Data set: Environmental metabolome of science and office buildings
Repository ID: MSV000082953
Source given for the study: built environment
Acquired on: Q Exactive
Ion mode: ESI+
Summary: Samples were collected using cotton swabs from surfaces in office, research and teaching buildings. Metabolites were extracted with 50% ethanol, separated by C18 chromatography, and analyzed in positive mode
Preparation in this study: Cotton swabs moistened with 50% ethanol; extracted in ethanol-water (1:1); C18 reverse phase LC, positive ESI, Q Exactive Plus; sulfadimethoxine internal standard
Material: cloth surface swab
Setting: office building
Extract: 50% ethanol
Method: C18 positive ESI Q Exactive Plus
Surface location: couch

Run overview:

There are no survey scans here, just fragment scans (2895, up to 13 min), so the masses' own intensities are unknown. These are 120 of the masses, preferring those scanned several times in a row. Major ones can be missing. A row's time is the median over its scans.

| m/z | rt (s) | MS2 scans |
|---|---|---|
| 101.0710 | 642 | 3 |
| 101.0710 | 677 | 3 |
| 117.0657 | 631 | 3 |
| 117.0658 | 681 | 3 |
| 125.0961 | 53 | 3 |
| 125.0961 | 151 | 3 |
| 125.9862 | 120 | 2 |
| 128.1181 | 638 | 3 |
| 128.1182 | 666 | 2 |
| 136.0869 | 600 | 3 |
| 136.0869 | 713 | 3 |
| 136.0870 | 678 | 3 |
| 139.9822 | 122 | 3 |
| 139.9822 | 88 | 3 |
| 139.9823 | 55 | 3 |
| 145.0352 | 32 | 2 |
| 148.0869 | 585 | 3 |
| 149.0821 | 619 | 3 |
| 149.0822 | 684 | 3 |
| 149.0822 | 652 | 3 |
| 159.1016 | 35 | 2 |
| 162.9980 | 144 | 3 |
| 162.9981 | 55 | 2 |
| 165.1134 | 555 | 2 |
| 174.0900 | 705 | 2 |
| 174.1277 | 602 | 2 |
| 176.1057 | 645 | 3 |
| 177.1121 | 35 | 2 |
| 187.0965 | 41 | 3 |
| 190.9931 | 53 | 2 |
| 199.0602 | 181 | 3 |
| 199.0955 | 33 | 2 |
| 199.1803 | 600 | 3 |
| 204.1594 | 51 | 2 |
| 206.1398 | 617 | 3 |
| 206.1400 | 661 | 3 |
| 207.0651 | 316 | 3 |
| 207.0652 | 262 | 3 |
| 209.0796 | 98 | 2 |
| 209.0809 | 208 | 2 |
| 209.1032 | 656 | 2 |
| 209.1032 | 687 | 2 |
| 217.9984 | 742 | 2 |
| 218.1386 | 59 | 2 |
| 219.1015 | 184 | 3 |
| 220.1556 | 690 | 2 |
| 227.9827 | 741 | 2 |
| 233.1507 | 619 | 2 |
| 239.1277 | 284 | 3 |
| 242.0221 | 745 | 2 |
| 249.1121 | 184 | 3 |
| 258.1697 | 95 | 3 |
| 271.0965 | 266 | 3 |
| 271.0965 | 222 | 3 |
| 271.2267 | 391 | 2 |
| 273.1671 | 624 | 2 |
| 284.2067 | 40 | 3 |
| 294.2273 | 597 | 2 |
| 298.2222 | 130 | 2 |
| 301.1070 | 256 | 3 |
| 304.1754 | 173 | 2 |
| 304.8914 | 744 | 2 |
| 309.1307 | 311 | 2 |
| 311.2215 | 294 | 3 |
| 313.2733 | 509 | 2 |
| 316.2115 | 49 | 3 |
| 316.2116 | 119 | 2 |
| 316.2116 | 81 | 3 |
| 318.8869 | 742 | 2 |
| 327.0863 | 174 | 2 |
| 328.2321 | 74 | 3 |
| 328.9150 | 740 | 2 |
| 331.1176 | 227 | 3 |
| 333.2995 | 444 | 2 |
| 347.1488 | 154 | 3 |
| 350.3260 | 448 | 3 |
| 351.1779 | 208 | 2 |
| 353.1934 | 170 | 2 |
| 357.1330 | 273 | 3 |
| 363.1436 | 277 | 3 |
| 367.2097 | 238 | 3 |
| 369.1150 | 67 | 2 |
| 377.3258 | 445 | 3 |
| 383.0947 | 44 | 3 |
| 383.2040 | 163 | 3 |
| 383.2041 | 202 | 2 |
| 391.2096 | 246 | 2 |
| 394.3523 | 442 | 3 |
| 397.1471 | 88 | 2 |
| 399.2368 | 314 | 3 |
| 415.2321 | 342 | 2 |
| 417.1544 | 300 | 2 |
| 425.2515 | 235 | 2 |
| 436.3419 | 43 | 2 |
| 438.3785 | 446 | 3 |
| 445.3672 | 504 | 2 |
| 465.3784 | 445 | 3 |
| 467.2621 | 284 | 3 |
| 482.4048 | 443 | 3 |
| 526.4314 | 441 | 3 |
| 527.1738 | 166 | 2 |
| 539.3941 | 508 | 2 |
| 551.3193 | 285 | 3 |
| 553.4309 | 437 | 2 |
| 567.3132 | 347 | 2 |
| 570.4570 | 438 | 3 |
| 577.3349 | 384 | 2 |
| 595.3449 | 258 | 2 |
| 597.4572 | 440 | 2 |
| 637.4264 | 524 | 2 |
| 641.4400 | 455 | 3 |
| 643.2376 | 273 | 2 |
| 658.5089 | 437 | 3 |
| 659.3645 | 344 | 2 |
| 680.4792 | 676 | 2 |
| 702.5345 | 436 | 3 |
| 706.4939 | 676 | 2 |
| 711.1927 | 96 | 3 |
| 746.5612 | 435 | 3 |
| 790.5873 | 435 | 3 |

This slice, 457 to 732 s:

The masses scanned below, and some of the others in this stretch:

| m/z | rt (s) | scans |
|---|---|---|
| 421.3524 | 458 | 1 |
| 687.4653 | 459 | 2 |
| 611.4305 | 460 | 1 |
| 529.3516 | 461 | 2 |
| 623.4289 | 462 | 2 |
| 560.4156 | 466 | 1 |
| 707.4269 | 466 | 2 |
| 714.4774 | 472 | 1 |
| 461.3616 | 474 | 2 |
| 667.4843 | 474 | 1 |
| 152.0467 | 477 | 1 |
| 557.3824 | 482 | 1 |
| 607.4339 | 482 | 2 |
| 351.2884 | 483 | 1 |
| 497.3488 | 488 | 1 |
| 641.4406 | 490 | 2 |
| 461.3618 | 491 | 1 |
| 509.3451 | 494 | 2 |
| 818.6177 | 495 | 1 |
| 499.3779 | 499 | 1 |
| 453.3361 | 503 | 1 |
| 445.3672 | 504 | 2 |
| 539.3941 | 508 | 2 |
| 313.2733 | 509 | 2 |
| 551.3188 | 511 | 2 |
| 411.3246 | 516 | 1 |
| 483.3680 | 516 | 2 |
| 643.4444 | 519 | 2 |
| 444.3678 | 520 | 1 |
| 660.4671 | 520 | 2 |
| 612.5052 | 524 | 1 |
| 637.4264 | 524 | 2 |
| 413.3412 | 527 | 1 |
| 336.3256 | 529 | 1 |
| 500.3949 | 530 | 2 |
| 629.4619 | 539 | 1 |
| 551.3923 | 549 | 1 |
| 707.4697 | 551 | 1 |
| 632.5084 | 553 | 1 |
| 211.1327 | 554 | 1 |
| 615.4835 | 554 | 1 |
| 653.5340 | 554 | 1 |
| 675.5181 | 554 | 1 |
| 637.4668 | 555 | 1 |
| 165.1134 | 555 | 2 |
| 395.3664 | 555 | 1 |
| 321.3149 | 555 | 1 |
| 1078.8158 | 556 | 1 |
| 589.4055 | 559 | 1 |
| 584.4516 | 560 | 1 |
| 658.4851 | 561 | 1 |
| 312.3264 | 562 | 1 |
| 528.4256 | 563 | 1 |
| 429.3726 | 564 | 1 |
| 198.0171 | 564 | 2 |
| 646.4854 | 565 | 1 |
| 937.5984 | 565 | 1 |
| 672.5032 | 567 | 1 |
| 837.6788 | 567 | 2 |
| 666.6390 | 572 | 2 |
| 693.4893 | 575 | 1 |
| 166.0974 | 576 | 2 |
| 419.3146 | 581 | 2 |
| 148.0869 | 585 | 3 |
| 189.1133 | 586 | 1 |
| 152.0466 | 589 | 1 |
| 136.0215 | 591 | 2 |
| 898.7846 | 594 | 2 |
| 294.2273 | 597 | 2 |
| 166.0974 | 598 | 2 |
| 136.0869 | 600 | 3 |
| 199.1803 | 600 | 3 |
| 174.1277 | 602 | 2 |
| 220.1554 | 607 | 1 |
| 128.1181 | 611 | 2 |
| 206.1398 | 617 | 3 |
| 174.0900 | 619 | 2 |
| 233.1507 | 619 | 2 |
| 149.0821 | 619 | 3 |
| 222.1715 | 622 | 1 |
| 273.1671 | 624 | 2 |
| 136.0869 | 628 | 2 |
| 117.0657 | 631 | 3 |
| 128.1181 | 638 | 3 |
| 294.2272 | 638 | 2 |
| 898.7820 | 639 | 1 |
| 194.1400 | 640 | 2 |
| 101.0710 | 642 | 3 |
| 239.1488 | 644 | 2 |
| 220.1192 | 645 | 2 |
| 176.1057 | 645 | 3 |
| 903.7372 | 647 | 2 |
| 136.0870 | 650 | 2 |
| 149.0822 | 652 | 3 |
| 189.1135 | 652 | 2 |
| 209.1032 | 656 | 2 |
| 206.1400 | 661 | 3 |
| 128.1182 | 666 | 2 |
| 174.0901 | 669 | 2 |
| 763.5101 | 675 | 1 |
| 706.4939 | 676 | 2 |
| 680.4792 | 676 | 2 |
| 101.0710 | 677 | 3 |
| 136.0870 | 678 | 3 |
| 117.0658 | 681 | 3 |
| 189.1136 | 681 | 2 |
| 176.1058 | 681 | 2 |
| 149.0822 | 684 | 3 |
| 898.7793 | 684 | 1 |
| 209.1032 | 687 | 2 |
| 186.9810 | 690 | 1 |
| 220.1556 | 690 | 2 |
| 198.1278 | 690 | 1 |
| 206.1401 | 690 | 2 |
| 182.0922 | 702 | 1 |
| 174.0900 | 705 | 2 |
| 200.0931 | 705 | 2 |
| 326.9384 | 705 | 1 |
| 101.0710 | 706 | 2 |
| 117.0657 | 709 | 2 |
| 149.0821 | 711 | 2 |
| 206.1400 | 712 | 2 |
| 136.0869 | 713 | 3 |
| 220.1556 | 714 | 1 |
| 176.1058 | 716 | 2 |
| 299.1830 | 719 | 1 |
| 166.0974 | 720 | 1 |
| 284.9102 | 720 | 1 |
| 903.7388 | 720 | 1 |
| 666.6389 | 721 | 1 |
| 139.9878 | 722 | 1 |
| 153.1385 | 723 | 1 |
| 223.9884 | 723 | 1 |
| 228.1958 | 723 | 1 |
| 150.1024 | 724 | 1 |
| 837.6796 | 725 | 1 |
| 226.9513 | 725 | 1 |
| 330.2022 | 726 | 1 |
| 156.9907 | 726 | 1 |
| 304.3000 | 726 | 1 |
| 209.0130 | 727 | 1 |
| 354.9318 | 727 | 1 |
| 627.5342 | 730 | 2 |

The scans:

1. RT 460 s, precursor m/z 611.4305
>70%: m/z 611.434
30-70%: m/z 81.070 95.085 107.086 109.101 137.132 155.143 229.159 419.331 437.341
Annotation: Composition C38H59O6+; not identified further. Confidence 0.93.
Fragment ions: m/z 611.434 C38H59O6+ (precursor); m/z 437.341 C30H45O2+; m/z 419.331 C30H43O+; m/z 229.159 C16H21O+; m/z 155.143 C10H19O+; m/z 137.132 C10H17+; m/z 109.101 C8H13+; m/z 107.086 C8H11+; m/z 95.085 C7H11+; m/z 81.070 C6H9+

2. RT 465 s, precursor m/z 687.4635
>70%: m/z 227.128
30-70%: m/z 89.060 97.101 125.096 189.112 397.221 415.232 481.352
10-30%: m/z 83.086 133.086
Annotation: Tentative composition C37H67O11+.
Fragment ions: m/z 481.352 C28H49O6+; m/z 415.232 C21H35O8+; m/z 397.221 C21H33O7+; m/z 227.128 C12H19O4+; m/z 189.112 C9H17O4+; m/z 97.101 C7H13+; m/z 83.086 C6H11+

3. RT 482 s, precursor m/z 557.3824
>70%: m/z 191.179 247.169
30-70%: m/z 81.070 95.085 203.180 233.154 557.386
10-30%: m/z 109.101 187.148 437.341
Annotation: Likely formula C34H52O6 ([M+H]+, ion C34H53O6+). Confidence 0.96.
Fragment ions: m/z 557.386 C34H53O6+ (precursor); m/z 437.341 C30H45O2+; m/z 247.169 C16H23O2+; m/z 233.154 C15H21O2+; m/z 203.180 C15H23+; m/z 191.179 C14H23+; m/z 187.148 C14H19+; m/z 109.101 C8H13+; m/z 95.085 C7H11+; m/z 81.070 C6H9+

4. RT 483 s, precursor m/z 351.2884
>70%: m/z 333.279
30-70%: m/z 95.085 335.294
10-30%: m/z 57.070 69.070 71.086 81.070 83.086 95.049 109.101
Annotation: Composition C22H39O3+; not identified further. Confidence 1.00.
Fragment ions: m/z 333.279 C22H37O2+ loss of H2O; m/z 109.101 C8H13+; m/z 95.085 C7H11+; m/z 95.049 C6H7O+; m/z 83.086 C6H11+; m/z 81.070 C6H9+; m/z 71.086 C5H11+; m/z 69.070 C5H9+; m/z 57.070 C4H9+

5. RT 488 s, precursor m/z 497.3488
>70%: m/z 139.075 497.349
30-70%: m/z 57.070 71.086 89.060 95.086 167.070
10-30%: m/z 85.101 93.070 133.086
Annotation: Low-mass fragments fit 133.086 C6H13O3+, 95.086 C7H11+, 93.070 C7H9+, 89.060 C4H9O2+, 85.101 C6H13+, 71.086 C5H11+, 57.070 C4H9+. Formula candidates: C28H49O7+, score 0.25.

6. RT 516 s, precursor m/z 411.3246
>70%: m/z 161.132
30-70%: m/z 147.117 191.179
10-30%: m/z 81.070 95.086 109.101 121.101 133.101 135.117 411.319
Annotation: Tentative composition C28H43O2+. Confidence 0.50.
Fragment ions: m/z 191.179 C14H23+; m/z 161.132 C12H17+; m/z 147.117 C11H15+; m/z 135.117 C10H15+; m/z 133.101 C10H13+; m/z 109.101 C8H13+; m/z 95.086 C7H11+; m/z 81.070 C6H9+

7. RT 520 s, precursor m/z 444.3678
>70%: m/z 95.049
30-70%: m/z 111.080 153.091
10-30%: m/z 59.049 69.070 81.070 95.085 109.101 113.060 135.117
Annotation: Tentative composition C25H50NO5+. Confidence 0.69.
Fragment ions: m/z 153.091 C9H13O2+; m/z 135.117 C10H15+; m/z 113.060 C6H9O2+; m/z 111.080 C7H11O+; m/z 109.101 C8H13+; m/z 95.085 C7H11+; m/z 95.049 C6H7O+; m/z 81.070 C6H9+; m/z 69.070 C5H9+; m/z 59.049 C3H7O+

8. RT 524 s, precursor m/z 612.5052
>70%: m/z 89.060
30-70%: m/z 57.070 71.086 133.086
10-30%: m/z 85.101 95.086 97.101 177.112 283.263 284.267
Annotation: Likely formula C32H66O9 ([M+NH4]+, ion C32H70NO9+). Confidence 0.90.
Structure candidates for C32H66O9 [M+NH4]+, most likely first: CCCCCCCCCCCCCCCCOCCOCCOCCOCCOCCOCCOCCOCCO: 43%; something else: 57%
Fragment ions: m/z 283.263 C18H35O2+; m/z 97.101 C7H13+; m/z 95.086 C7H11+; m/z 85.101 C6H13+; m/z 71.086 C5H11+; m/z 57.070 C4H9+

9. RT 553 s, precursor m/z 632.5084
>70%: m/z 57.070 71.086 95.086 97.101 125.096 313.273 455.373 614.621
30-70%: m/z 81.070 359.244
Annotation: Composition C35H70NO8+; not identified further. Confidence 1.00.
Fragment ions: m/z 455.373 C27H51O5+; m/z 359.244 C19H35O6+; m/z 313.273 C19H37O3+; m/z 97.101 C7H13+; m/z 95.086 C7H11+; m/z 81.070 C6H9+; m/z 71.086 C5H11+; m/z 57.070 C4H9+

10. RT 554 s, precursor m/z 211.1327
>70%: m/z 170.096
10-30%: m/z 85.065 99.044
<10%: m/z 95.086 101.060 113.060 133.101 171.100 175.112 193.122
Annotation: Likely formula C12H18O3 ([M+H]+, ion C12H19O3+). Much of the strong signal is not assigned to this ion.

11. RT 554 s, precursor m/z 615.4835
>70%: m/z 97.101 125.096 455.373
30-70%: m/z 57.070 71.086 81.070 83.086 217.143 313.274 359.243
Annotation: Tentative composition C35H67O8+.
Fragment ions: m/z 455.373 C27H51O5+; m/z 359.243 C19H35O6+; m/z 313.274 C19H37O3+; m/z 217.143 C11H21O4+; m/z 97.101 C7H13+; m/z 83.086 C6H11+; m/z 81.070 C6H9+; m/z 71.086 C5H11+; m/z 57.070 C4H9+

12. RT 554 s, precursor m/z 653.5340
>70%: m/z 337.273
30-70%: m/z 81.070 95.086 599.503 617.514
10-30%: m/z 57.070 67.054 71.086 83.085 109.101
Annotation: Tentative composition C39H73O7+.
Fragment ions: m/z 617.514 C39H69O5+ loss of 2 H2O; m/z 599.503 C39H67O4+ loss of 3 H2O; m/z 337.273 C21H37O3+; m/z 109.101 C8H13+; m/z 95.086 C7H11+; m/z 83.085 C6H11+; m/z 81.070 C6H9+; m/z 71.086 C5H11+; m/z 67.054 C5H7+; m/z 57.070 C4H9+

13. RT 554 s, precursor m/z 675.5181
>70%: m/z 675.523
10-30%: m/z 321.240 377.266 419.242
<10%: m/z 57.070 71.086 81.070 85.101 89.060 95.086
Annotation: Low-mass fragments fit 95.086 C7H11+, 89.060 C4H9O2+, 85.101 C6H13+, 81.070 C6H9+, 71.086 C5H11+, 57.070 C4H9+.

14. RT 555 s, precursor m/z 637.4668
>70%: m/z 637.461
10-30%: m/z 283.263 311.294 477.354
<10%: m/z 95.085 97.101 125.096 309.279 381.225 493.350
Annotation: Tentative composition C35H66NaO8+. Confidence 0.58.
Fragment ions: m/z 637.461 C35H66NaO8+ (precursor); m/z 493.350 C27H50NaO6+; m/z 477.354 C27H50NaO5+; m/z 381.225 C19H34NaO6+; m/z 311.294 C20H39O2+; m/z 309.279 C20H37O2+; m/z 283.263 C18H35O2+; m/z 97.101 C7H13+; m/z 95.085 C7H11+

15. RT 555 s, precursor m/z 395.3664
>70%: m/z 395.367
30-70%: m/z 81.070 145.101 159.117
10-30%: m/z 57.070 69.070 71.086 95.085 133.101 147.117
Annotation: Likely formula C29H50O2 ([M+H-2H2O]+, ion C29H47+). Confidence 0.86. Class: Steroids and steroid derivatives.
Fragment ions: m/z 395.367 C29H47+ (precursor); m/z 159.117 C12H15+; m/z 147.117 C11H15+; m/z 145.101 C11H13+; m/z 133.101 C10H13+; m/z 95.085 C7H11+; m/z 81.070 C6H9+; m/z 71.086 C5H11+; m/z 69.070 C5H9+; m/z 57.070 C4H9+

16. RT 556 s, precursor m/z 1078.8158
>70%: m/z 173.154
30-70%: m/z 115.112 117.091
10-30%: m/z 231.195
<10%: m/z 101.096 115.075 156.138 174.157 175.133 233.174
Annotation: Low-mass fragments fit 173.154 C10H21O2+, 156.138 C9H18NO+, 117.091 C6H13O2+, 115.112 C7H15O+, 101.096 C6H13O+.

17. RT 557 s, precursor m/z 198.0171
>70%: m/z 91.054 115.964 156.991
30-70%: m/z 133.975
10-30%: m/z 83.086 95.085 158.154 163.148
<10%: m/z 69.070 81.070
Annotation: Not annotated.

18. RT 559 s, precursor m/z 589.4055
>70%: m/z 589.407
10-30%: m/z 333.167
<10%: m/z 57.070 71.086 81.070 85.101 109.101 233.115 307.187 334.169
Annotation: Low-mass fragments fit 109.101 C8H13+, 85.101 C6H13+, 81.070 C6H9+, 71.086 C5H11+, 57.070 C4H9+. Formula candidates: C33H58NaO7+, score 0.12.

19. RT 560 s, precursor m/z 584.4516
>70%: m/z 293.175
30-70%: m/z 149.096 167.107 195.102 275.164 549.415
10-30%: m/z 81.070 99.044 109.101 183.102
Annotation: Tentative composition C33H62NO7+. Confidence 0.58.
Fragment ions: m/z 549.415 C33H57O6+ loss of H2O + NH3; m/z 293.175 C17H25O4+; m/z 275.164 C17H23O3+; m/z 195.102 C11H15O3+; m/z 183.102 C10H15O3+; m/z 167.107 C10H15O2+; m/z 149.096 C10H13O+; m/z 109.101 C8H13+; m/z 99.044 C5H7O2+; m/z 81.070 C6H9+

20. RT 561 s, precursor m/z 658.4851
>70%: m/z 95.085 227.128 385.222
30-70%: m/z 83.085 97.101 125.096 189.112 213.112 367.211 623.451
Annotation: Tentative composition C36H68NO9+.
Fragment ions: m/z 623.451 C36H63O8+ loss of H2O + NH3; m/z 385.222 C20H33O7+; m/z 227.128 C12H19O4+; m/z 213.112 C11H17O4+; m/z 189.112 C9H17O4+; m/z 97.101 C7H13+; m/z 95.085 C7H11+; m/z 83.085 C6H11+

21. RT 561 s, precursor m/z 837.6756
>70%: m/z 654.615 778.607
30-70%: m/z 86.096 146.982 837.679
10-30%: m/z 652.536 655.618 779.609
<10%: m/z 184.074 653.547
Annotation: Low-mass fragments fit 86.096 C5H12N+.

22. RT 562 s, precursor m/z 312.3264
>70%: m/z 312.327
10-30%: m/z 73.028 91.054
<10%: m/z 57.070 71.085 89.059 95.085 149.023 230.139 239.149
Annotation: Composition C20H42NO+; not identified further. May be an in-source fragment.

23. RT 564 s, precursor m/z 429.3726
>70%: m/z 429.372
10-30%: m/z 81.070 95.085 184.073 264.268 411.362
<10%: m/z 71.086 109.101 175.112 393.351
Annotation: Precursor loses H2O to 411.362, 2 H2O to 393.351. Low-mass fragments fit 109.101 C8H13+, 95.085 C7H11+, 81.070 C6H9+, 71.086 C5H11+.

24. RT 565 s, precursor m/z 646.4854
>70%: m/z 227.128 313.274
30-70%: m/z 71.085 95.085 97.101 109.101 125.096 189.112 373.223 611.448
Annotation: Tentative composition C33H69NNaO9+. This ion alone may not settle the call. Confidence 0.85.
Fragment ions: m/z 313.274 C19H37O3+; m/z 227.128 C12H19O4+; m/z 189.112 C9H17O4+; m/z 109.101 C8H13+; m/z 97.101 C7H13+; m/z 95.085 C7H11+; m/z 71.085 C5H11+

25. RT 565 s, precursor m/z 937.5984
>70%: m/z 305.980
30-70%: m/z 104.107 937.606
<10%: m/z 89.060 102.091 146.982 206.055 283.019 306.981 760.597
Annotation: Low-mass fragments fit 104.107 C5H14NO+, 102.091 C5H12NO+, 89.060 C4H9O2+.

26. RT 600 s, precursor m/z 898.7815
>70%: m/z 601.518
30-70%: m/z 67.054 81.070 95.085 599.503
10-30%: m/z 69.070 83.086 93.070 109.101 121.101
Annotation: triacylglycerol; TG 54:5; C57H100O6; [M+NH4]+.
Fragment ions: m/z 601.518 C39H69O4+; m/z 599.503 C39H67O4+; m/z 109.101 C8H13+; m/z 95.085 C7H11+; m/z 93.070 C7H9+; m/z 83.086 C6H11+; m/z 81.070 C6H9+; m/z 69.070 C5H9+; m/z 67.054 C5H7+

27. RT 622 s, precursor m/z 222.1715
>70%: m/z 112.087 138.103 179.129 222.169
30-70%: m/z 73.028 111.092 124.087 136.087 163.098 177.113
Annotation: Precursor loses C2H7N to 177.113, C3H9N to 163.098. Formula candidates: C11H20N5+, score 0.68. The first would be C11H19N5 as [M+H]+. Under C11H20N5+: fragment formulas: 179.129 C9H15N4+, 163.098 C8H11N4+, 138.103 C7H12N3+, 136.087 C7H10N3+, 124.087 C6H10N3+, 112.087 C5H10N3+, 111.092 C6H11N2+.

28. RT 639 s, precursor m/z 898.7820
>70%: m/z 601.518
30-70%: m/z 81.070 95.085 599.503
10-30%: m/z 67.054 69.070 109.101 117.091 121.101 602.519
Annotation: triacylglycerol; TG 54:5; C57H100O6; [M+NH4]+. Only the total of carbons and double bonds is known.
Fragment ions: m/z 601.518 C39H69O4+; m/z 599.503 C39H67O4+; m/z 117.091 C6H13O2+; m/z 109.101 C8H13+; m/z 95.085 C7H11+; m/z 81.070 C6H9+; m/z 69.070 C5H9+; m/z 67.054 C5H7+

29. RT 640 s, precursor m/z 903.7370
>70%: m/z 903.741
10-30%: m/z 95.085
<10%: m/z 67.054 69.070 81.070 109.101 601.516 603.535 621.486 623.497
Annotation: Tentative composition C57H100NaO6+.
Fragment ions: m/z 903.741 C57H100NaO6+ (precursor); m/z 603.535 C39H71O4+; m/z 601.516 C37H70NaO4+; m/z 109.101 C8H13+; m/z 95.085 C7H11+; m/z 81.070 C6H9+; m/z 69.070 C5H9+; m/z 67.054 C5H7+

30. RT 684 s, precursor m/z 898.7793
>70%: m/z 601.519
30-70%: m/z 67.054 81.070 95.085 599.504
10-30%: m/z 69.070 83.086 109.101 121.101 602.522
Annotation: Tentative composition C55H105NNaO6+. This ion alone may not settle the call. Confidence 0.75.
Fragment ions: m/z 109.101 C8H13+; m/z 95.085 C7H11+; m/z 83.086 C6H11+; m/z 81.070 C6H9+; m/z 69.070 C5H9+; m/z 67.054 C5H7+

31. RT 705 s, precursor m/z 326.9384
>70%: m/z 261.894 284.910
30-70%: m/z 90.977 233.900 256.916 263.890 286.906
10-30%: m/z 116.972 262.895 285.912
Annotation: Reads as inorganic or metal-containing ion. Confidence 0.80.

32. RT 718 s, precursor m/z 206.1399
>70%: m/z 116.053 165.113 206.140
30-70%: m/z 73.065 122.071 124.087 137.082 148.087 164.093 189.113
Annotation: Composition C10H16N5+; not identified further. A better scan would help confirm this. Confidence 0.96.
Fragment ions: m/z 206.140 C10H16N5+ (precursor); m/z 189.113 C10H13N4+ loss of NH3; m/z 165.113 C8H13N4+ loss of C2H3N; m/z 164.093 C7H10N5+ loss of C3H6; m/z 148.087 C8H10N3+ loss of C2H6N2; m/z 137.082 C6H9N4+ loss of C4H7N; m/z 124.087 C6H10N3+ loss of C4H6N2; m/z 122.071 C6H8N3+ loss of C4H8N2

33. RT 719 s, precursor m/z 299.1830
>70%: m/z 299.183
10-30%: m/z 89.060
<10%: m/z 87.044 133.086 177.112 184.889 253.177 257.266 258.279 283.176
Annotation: Precursor loses CH2O2 to 253.177. Low-mass fragments fit 133.086 C6H13O3+, 89.060 C4H9O2+, 87.044 C4H7O2+.

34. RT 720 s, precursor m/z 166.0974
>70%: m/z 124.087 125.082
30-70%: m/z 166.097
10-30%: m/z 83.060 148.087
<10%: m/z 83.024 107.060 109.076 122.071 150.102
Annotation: Likely formula C8H11N3O ([M+H]+, ion C8H12N3O+). Confidence 0.88.
Structure candidates for C8H11N3O [M+H]+, most likely first: N-(2,5-dimethylpyrimidin-4-yl)acetamide, CC(=O)Nc1nc(C)ncc1C (in silico): 9%; CC(=O)Nc1cnc(C)nc1C (in silico): 4%; CC(=O)Nc1nc(C)cnc1C (in silico): 4%; something else: 83%
Fragment ions: m/z 166.097 C8H12N3O+ (precursor); m/z 148.087 C8H10N3+ loss of H2O; m/z 124.087 C6H10N3+ loss of C2H2O; m/z 122.071 C6H8N3+ loss of C2H4O; m/z 109.076 C6H9N2+ loss of C2H3NO; m/z 107.060 C6H7N2+ loss of C2H5NO; m/z 83.060 C4H7N2+ loss of C4H5NO; m/z 83.024 C3H3N2O+ loss of C5H9N

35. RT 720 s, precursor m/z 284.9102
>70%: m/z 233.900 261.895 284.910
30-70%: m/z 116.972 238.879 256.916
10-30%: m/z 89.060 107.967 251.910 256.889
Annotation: Reads as inorganic or metal-containing ion. Confidence 0.80.

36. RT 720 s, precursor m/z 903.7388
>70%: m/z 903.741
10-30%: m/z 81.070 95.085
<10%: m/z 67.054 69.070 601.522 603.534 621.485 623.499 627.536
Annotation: Likely formula C57H100O6 ([M+Na]+, ion C57H100NaO6+). Confidence 0.89. Class: Glycerolipids.
Fragment ions: m/z 903.741 C57H100NaO6+ (precursor); m/z 627.536 C41H71O4+; m/z 623.499 C39H68NaO4+; m/z 95.085 C7H11+; m/z 81.070 C6H9+; m/z 69.070 C5H9+; m/z 67.054 C5H7+

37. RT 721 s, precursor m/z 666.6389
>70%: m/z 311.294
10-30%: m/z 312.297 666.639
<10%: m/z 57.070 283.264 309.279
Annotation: Tentative composition C42H84NO4+. Confidence 0.64.
Fragment ions: m/z 666.639 C42H84NO4+ (precursor); m/z 311.294 C20H39O2+

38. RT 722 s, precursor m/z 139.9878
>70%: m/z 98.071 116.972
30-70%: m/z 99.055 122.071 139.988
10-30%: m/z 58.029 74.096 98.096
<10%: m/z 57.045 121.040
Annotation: Reads as inorganic or metal-containing ion. A better scan would help confirm this. Confidence 0.78.

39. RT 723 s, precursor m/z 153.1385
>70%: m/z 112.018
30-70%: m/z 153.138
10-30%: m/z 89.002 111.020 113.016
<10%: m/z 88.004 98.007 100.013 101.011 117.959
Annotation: Composition C9H17N2+; not identified further. A better scan would help confirm this. Much of the strong signal is not assigned to this ion.

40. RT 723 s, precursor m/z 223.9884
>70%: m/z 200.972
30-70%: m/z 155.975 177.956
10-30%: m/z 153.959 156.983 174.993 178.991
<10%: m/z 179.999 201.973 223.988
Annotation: Reads as inorganic or metal-containing ion. Confidence 0.80.

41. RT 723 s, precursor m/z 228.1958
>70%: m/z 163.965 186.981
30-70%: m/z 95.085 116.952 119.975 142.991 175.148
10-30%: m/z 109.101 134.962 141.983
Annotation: Tentative composition C13H26NO2+. This spectrum alone may not be enough to confirm it. Much of the strong signal is not assigned to this ion.

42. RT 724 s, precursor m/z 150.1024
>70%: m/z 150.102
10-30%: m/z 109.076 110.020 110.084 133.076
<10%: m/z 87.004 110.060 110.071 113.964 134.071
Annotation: Tentative composition C8H12N3+. Confidence 0.78.
Fragment ions: m/z 150.102 C8H12N3+ (precursor); m/z 134.071 C7H8N3+ loss of CH4; m/z 133.076 C8H9N2+ loss of NH3; m/z 110.071 C5H8N3+ loss of C3H4; m/z 109.076 C6H9N2+ loss of C2H3N

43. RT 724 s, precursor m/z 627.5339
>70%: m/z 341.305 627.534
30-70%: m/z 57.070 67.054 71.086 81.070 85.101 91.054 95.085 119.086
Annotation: Tentative composition C41H71O4+. Confidence 0.51.
Fragment ions: m/z 627.534 C41H71O4+ (precursor); m/z 341.305 C21H41O3+; m/z 119.086 C9H11+; m/z 95.085 C7H11+; m/z 91.054 C7H7+; m/z 85.101 C6H13+; m/z 81.070 C6H9+; m/z 71.086 C5H11+; m/z 67.054 C5H7+; m/z 57.070 C4H9+

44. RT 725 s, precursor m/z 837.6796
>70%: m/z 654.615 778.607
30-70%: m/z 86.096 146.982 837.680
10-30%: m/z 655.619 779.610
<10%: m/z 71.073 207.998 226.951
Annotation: Likely the lipid SM 42:1;O2 (C47H95N2O6P, [M+Na]+). A better scan would help confirm this. Confidence 0.73.
Fragment ions: m/z 837.680 C47H95N2NaO6P+ (precursor); m/z 778.607 C44H86NNaO6P+ loss of C3H9N; m/z 207.998 C3H8NNaO6P+; m/z 146.982 C2H5NaO4P+; m/z 86.096 C5H12N+

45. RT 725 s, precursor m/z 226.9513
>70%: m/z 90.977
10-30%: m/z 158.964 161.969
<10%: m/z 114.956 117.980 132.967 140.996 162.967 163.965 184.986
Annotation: Reads as salt cluster ion. Confidence 0.80.

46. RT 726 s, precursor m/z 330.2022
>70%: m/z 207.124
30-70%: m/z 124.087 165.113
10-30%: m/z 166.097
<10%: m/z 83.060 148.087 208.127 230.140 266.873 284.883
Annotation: Low-mass fragments fit 166.097 C8H12N3O+, 165.113 C8H13N4+, 124.087 C6H10N3+, 83.060 C4H7N2+.

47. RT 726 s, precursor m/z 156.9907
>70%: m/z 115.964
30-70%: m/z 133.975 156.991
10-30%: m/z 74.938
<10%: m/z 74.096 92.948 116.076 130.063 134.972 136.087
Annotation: Probably not a sample metabolite as such: nickel adduct ion, NiC4H7N2O+. Confidence 0.62.

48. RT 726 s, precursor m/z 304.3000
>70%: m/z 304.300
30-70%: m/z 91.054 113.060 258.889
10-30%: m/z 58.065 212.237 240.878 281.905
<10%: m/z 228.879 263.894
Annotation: Composition C21H38N+; not identified further.

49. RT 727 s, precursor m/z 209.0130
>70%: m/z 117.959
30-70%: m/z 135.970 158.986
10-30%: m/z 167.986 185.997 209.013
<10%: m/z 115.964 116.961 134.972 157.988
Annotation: Reads as inorganic or metal-containing ion. Confidence 0.80.

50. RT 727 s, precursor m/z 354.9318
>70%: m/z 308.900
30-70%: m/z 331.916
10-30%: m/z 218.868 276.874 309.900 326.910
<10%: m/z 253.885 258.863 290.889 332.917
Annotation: Reads as inorganic or metal-containing ion. Confidence 0.80.

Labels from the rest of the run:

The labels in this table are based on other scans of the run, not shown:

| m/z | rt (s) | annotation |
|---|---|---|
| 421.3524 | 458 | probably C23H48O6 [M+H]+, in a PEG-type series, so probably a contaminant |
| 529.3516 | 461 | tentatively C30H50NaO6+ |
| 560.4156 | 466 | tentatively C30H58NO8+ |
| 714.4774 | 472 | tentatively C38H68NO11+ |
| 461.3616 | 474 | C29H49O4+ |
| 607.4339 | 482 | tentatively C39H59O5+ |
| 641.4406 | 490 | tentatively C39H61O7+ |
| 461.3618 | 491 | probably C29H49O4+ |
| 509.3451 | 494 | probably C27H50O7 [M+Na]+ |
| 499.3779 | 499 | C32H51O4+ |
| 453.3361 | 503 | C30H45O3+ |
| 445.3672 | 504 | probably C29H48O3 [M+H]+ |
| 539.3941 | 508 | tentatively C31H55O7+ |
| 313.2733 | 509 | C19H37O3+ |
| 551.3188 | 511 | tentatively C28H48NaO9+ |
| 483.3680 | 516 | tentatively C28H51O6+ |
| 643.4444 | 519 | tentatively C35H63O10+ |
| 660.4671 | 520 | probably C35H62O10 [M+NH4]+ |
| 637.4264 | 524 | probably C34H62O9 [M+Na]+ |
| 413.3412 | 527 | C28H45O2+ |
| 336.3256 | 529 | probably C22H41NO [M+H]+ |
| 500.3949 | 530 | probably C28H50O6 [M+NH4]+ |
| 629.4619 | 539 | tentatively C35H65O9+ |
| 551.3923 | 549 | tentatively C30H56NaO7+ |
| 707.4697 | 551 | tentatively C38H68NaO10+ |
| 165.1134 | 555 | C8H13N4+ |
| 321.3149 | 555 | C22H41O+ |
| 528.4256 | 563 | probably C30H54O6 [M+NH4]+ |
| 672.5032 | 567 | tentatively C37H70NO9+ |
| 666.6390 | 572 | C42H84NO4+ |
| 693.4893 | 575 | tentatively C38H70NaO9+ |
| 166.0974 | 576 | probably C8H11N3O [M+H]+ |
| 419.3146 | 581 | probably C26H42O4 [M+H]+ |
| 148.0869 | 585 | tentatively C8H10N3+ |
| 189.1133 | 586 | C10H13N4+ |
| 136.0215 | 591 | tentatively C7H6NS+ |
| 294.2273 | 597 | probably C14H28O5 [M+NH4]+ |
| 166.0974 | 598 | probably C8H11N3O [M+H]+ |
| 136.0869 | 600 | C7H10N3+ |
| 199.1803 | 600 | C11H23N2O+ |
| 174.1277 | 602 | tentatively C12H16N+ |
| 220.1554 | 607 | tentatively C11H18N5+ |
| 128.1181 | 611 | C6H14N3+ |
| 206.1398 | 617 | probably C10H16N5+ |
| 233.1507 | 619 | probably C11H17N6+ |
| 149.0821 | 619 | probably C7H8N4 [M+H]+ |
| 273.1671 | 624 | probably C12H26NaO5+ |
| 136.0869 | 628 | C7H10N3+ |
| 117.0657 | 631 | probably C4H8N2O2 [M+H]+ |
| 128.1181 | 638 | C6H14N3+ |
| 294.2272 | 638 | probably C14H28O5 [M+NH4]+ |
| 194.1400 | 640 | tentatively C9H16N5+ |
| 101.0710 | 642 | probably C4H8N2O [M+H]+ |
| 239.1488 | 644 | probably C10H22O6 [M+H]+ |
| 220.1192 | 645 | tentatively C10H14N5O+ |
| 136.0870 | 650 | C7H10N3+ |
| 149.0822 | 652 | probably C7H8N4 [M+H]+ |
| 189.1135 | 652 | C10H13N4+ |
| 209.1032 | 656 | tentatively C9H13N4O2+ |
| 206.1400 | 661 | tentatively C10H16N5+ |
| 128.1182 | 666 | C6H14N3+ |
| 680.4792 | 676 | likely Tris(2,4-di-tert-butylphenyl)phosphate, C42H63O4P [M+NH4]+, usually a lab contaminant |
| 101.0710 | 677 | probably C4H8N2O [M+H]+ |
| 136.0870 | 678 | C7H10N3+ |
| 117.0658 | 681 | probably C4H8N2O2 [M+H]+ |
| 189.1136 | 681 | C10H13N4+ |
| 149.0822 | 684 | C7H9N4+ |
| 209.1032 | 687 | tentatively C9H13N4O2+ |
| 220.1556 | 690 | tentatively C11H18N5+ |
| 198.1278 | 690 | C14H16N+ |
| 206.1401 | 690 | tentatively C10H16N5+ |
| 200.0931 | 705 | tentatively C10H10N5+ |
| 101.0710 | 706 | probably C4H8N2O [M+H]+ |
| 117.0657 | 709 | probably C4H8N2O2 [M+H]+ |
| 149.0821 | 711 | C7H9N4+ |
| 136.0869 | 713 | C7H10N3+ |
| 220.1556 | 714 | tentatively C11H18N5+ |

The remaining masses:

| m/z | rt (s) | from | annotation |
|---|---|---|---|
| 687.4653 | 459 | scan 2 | tentatively C37H67O11+ |
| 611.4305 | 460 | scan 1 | C38H59O6+ |
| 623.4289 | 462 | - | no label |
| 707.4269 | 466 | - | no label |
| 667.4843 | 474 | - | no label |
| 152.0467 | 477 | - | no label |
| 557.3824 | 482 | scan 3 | probably C34H52O6 [M+H]+ |
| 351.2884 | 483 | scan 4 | C22H39O3+ |
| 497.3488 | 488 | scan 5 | no label |
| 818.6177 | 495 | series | probably a PEG-type polymer or detergent, in a series 44.026 Da apart in neutral mass |
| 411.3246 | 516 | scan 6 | tentatively C28H43O2+ |
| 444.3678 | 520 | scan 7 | tentatively C25H50NO5+ |
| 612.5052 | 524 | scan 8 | probably C32H66O9 [M+NH4]+ |
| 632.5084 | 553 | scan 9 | C35H70NO8+ |
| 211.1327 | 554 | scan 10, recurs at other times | probably C12H18O3 [M+H]+ (the spectrum may be mixed) (perhaps background, or a peak's tail) |
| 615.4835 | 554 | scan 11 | tentatively C35H67O8+ |
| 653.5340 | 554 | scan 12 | tentatively C39H73O7+ |
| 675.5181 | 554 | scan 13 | no label |
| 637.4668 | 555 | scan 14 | tentatively C35H66NaO8+ |
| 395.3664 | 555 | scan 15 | probably C29H50O2 [M+H-2H2O]+ |
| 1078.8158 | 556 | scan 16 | no label |
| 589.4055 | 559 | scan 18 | no label |
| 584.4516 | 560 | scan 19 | tentatively C33H62NO7+ |
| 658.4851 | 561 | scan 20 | tentatively C36H68NO9+ |
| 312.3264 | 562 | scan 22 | probably C20H42NO+ |
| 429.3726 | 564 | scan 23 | no label |
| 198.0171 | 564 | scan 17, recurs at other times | no label (perhaps background, or a peak's tail) |
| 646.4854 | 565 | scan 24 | tentatively C33H69NNaO9+ |
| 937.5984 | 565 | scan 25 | no label |
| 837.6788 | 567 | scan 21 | no label |
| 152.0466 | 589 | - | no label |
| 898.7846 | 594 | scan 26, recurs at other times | TG 54:5, C57H100O6 [M+NH4]+ (perhaps background, or a peak's tail) |
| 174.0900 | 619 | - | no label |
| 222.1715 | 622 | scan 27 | no label |
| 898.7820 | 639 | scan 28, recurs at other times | TG 54:5, C57H100O6 [M+NH4]+ (perhaps background, or a peak's tail) |
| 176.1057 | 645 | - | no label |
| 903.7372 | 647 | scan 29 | tentatively C57H100NaO6+ |
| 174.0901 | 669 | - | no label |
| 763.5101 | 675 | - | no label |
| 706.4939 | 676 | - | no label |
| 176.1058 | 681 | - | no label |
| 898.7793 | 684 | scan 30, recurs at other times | tentatively C55H105NNaO6+ (perhaps background, or a peak's tail) |
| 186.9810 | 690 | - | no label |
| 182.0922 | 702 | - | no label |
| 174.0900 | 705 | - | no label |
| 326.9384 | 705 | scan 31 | probably an inorganic or metal-containing ion |
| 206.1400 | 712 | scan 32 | probably C10H16N5+ |
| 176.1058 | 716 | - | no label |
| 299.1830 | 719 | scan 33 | no label |
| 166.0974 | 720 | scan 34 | probably C8H11N3O [M+H]+ |
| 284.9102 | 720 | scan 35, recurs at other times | probably an inorganic or metal-containing ion (perhaps background, or a peak's tail) |
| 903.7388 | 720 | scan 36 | probably C57H100O6 [M+Na]+ |
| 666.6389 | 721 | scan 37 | tentatively C42H84NO4+ |
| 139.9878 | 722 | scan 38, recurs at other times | probably an inorganic or metal-containing ion (perhaps background, or a peak's tail) |
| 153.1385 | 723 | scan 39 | probably C9H17N2+ (the spectrum may be mixed) |
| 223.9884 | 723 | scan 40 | probably an inorganic or metal-containing ion |
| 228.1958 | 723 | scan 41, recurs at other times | tentatively C13H26NO2+ (the spectrum may be mixed) (perhaps background, or a peak's tail) |
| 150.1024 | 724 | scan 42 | tentatively C8H12N3+ |
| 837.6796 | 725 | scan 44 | likely SM 42:1;O2, C47H95N2O6P [M+Na]+ |
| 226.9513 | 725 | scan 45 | probably a salt cluster ion |
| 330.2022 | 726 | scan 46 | no label |
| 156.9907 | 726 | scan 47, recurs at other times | probably a nickel adduct ion (perhaps background, or a peak's tail) |
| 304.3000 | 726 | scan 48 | probably C21H38N+ |
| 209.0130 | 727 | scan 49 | probably an inorganic or metal-containing ion |
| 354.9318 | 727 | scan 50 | probably an inorganic or metal-containing ion |
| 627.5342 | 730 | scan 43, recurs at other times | tentatively C41H71O4+ (perhaps background, or a peak's tail) |